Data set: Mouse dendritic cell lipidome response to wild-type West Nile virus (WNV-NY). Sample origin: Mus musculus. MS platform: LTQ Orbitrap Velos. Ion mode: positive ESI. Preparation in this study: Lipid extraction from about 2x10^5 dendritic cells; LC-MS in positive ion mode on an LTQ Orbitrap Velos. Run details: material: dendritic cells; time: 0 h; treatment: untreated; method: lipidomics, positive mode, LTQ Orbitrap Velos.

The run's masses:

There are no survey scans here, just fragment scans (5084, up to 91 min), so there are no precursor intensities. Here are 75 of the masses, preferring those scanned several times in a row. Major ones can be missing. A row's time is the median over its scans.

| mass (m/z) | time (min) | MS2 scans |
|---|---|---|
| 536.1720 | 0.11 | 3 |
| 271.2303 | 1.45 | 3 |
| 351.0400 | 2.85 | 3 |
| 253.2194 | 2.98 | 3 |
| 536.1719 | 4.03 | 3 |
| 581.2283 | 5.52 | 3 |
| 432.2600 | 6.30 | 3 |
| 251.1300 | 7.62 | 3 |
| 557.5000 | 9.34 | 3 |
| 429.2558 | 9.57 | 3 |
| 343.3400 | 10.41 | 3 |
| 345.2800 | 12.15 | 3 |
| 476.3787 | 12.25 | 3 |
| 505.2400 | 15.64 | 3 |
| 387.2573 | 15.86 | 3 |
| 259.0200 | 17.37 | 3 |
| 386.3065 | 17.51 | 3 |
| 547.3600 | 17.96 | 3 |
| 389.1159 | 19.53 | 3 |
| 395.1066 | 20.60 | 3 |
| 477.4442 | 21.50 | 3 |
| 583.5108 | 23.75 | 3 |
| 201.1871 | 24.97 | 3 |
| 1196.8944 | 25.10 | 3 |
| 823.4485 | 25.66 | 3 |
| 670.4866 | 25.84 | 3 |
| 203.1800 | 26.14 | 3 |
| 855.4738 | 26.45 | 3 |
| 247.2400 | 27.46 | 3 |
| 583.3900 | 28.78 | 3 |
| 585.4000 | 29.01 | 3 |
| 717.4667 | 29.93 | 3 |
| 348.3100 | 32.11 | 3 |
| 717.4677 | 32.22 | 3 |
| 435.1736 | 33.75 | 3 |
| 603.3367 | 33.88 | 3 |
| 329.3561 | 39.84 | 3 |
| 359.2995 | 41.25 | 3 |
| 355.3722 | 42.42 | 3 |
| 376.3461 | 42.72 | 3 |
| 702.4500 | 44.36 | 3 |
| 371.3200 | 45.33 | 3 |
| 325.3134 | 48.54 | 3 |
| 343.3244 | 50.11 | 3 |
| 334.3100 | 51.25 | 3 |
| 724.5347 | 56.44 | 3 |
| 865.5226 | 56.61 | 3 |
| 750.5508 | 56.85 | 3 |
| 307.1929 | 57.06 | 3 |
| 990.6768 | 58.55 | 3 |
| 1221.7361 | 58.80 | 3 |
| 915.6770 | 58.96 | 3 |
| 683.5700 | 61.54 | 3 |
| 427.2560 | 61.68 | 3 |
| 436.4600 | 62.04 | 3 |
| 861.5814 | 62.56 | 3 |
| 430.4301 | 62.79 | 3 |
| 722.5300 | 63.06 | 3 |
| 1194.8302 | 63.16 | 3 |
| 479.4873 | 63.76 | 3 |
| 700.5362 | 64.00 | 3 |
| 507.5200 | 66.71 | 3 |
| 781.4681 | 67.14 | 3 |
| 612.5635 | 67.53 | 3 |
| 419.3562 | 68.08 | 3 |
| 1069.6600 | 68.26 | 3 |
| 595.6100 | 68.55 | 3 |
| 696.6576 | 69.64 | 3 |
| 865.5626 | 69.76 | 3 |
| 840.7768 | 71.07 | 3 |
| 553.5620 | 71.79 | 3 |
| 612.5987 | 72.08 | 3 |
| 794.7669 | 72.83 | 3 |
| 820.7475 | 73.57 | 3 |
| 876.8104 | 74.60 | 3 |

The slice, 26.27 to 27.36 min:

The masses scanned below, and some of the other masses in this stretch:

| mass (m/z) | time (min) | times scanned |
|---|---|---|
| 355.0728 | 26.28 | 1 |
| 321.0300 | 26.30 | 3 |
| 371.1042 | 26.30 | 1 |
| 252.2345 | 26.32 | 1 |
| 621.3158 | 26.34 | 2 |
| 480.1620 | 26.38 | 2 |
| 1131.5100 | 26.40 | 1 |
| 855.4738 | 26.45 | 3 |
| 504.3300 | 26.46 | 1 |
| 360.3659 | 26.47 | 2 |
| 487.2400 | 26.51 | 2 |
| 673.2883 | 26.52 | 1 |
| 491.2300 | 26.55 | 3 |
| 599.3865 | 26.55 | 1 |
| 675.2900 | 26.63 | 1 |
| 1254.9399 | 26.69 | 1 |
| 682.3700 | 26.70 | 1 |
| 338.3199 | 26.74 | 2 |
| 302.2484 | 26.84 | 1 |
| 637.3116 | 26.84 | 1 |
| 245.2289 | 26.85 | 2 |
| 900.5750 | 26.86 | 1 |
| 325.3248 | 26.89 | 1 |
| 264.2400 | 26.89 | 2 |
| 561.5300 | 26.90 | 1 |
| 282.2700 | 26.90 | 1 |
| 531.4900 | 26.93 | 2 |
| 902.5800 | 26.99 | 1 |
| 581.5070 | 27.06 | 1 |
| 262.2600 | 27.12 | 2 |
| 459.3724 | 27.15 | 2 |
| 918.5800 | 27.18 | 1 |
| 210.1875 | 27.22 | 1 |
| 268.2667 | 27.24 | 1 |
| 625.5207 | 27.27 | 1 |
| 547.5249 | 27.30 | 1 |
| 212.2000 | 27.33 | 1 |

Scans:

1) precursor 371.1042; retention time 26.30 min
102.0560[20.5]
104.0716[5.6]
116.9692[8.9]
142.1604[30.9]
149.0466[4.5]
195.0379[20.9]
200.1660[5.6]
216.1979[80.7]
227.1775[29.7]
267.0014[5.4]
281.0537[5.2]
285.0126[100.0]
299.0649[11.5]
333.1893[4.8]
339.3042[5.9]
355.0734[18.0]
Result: Reads as metal adduct ion.

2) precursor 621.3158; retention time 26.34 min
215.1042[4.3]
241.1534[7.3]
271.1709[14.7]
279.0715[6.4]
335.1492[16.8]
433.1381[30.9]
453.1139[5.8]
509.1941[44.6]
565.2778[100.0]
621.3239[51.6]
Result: Ion formula C33H51O7P2+; adduct and structure open. This scan alone may not settle the call.

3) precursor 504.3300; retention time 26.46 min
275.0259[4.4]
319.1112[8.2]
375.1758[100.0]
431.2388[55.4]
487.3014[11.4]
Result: Ion formula probably C29H47NO4P+.
Chance of each structure for C29H43O4P [M+NH4]+:
CC(C)(C)c1cc2c(c(C(C)(C)C)c1)OP(=O)(O)Oc1c(cc(C(C)(C)C)cc1C(C)(C)C)C2 (0.47)
something else (0.53)
Peak formulas, by exact mass:
m/z 487.3014 C29H44O4P+
m/z 431.2388 C25H36O4P+
m/z 375.1758 C21H28O4P+
m/z 319.1112 C17H20O4P+

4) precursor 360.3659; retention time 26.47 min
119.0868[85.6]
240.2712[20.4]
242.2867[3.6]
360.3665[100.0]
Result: [M]+ of C25H46N; a weak lead is (4-ethylphenyl)methyl-dimethyl-tetradecylazanium, CCCCCCCCCCCCCC[N+](C)(C)Cc1ccc(CC)cc1 or something close to it. Class: Benzene and substituted derivatives.
Chance of each structure for C25H46N [M]+:
(4-ethylphenyl)methyl-dimethyl-tetradecylazanium, CCCCCCCCCCCCCC[N+](C)(C)Cc1ccc(CC)cc1 (0.37)
something else (0.63)
Peak formulas, by exact mass:
m/z 360.3665 C25H46N+ precursor
m/z 242.2867 C16H36N+
m/z 240.2712 C16H34N+
m/z 119.0868 C9H11+

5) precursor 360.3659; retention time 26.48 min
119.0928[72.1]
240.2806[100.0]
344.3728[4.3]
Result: Ion formula C25H46N+; adduct and structure open. This scan alone may not settle the call.

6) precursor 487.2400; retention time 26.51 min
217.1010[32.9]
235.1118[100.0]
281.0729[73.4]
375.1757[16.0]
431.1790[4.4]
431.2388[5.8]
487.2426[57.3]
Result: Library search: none. Tentative formulas, best first: C33H31N2O2+, score 0.08.

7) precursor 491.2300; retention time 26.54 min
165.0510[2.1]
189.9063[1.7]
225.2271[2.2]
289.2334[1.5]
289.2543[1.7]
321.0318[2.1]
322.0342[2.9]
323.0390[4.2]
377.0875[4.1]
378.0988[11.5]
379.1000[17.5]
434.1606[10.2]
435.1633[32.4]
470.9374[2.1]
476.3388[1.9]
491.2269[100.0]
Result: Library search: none. Tentative formulas, best first: C24H36NaO9+, score 0.17.

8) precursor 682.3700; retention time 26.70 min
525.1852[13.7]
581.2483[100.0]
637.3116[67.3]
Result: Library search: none. Tentative formulas, best first: C31H56NO15+, score 0.24. Losses from the precursor: C2H7N to 637.3116.

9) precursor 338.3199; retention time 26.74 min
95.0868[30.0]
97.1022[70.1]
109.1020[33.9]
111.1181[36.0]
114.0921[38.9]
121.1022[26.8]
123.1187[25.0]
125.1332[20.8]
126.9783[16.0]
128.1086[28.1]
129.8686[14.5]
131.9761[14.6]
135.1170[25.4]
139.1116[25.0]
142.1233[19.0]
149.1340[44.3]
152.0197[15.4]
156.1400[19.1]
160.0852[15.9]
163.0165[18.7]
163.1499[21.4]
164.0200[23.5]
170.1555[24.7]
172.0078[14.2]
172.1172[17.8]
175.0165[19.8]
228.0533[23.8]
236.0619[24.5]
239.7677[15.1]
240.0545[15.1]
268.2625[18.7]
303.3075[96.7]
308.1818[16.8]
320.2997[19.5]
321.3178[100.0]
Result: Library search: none. No formula scored well. By mass alone: 125.1332 C9H17+, 123.1187 C9H15+, 111.1181 C8H15+, 97.1022 C7H13+.

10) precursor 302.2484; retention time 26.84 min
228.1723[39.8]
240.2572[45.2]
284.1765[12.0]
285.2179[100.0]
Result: Ion formula C18H33NNaO+; adduct and structure open. Another ion of the same compound would help confirm this.

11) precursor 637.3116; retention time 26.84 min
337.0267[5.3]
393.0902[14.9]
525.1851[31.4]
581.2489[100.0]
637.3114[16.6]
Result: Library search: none. Tentative formulas, best first: C29H49O15+, score 0.42. Losses from the precursor: C4H8 to 581.2489.

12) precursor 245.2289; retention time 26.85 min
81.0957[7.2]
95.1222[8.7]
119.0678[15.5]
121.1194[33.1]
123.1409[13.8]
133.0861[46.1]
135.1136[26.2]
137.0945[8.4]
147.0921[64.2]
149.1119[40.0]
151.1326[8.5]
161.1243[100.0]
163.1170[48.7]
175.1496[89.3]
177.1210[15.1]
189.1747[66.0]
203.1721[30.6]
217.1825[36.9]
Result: Ion formula probably C18H29+. This scan alone may not settle the call. Much of the strong signal is not assigned to this ion.

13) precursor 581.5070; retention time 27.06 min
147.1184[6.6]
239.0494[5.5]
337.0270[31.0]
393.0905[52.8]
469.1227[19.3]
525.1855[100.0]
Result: Ion formula probably C36H66N2NaO2+. Another ion of the same compound would help confirm this. Much of the strong signal is not assigned to this ion.

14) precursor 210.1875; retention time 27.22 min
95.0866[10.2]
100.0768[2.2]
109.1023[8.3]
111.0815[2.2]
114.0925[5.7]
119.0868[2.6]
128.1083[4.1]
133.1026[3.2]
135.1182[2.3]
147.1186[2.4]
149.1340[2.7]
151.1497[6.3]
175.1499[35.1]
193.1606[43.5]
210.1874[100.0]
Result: Ion formula C13H24NO+; adduct and structure open.
Peak formulas, by exact mass:
m/z 210.1874 C13H24NO+ precursor
m/z 193.1606 C13H21O+
m/z 175.1499 C13H19+
m/z 151.1497 C11H19+
m/z 149.1340 C11H17+
m/z 147.1186 C11H15+
m/z 135.1182 C10H15+
m/z 133.1026 C10H13+
m/z 128.1083 C7H14NO+
m/z 114.0925 C6H12NO+
m/z 111.0815 C7H11O+
m/z 109.1023 C8H13+
m/z 100.0768 C5H10NO+
m/z 95.0866 C7H11+

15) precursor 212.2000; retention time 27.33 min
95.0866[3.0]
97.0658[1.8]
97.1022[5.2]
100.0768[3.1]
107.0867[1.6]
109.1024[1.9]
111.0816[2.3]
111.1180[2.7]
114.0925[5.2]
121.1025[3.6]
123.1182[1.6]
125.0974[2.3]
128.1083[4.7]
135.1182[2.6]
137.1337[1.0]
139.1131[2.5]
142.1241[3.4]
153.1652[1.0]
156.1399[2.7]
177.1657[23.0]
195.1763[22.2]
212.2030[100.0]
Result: C13H26NO+; most likely C13H25NO as [M+H]+. No structure assigned.
Peak formulas, by exact mass:
m/z 212.2030 C13H26NO+ precursor
m/z 195.1763 C13H23O+
m/z 177.1657 C13H21+
m/z 156.1399 C9H18NO+
m/z 153.1652 C11H21+
m/z 142.1241 C8H16NO+
m/z 139.1131 C9H15O+
m/z 137.1337 C10H17+
m/z 135.1182 C10H15+
m/z 128.1083 C7H14NO+
m/z 125.0974 C8H13O+
m/z 123.1182 C9H15+
m/z 114.0925 C6H12NO+
m/z 111.1180 C8H15+
m/z 111.0816 C7H11O+
m/z 109.1024 C8H13+
m/z 107.0867 C8H11+
m/z 100.0768 C5H10NO+
m/z 97.1022 C7H13+
m/z 97.0658 C6H9O+
m/z 95.0866 C7H11+

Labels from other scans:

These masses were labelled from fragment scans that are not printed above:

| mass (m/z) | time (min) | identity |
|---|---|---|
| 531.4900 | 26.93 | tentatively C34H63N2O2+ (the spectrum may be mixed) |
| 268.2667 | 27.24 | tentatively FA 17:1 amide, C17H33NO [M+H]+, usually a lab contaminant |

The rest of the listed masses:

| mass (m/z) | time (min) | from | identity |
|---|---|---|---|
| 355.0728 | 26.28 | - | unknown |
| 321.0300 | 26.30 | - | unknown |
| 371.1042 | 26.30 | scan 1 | probably a metal adduct ion |
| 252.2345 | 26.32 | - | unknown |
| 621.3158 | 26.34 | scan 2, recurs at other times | probably C33H51O7P2+ (perhaps background, or a peak's tail) |
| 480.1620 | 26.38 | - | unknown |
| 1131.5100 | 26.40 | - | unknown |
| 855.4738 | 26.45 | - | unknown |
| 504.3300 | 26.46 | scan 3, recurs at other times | tentatively C29H47NO4P+ (perhaps background, or a peak's tail) |
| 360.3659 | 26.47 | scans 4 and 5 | tentatively (4-ethylphenyl)methyl-dimethyl-tetradecylazanium or an isomer, C25H46N [M]+, usually a lab contaminant |
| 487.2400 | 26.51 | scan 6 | unknown |
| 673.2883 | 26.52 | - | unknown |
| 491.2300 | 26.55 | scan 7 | unknown |
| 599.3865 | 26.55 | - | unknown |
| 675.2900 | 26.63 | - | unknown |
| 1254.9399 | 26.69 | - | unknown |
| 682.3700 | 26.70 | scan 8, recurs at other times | unknown (perhaps background, or a peak's tail) |
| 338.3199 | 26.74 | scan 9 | unknown |
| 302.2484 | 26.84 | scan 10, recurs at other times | probably C18H33NNaO+ (perhaps background, or a peak's tail) |
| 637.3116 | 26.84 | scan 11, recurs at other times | unknown (perhaps background, or a peak's tail) |
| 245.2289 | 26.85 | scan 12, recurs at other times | tentatively C18H29+ (the spectrum may be mixed) (perhaps background, or a peak's tail) |
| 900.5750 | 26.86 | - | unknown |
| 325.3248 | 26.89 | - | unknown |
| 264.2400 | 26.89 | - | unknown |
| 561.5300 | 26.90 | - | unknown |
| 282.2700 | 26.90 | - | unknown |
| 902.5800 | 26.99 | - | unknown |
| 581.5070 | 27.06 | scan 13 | tentatively C36H66N2NaO2+ (the spectrum may be mixed) |
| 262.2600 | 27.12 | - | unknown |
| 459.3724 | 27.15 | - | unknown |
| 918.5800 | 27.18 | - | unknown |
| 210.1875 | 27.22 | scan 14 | C13H24NO+ |
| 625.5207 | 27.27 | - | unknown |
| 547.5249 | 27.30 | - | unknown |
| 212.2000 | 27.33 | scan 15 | probably C13H25NO [M+H]+ |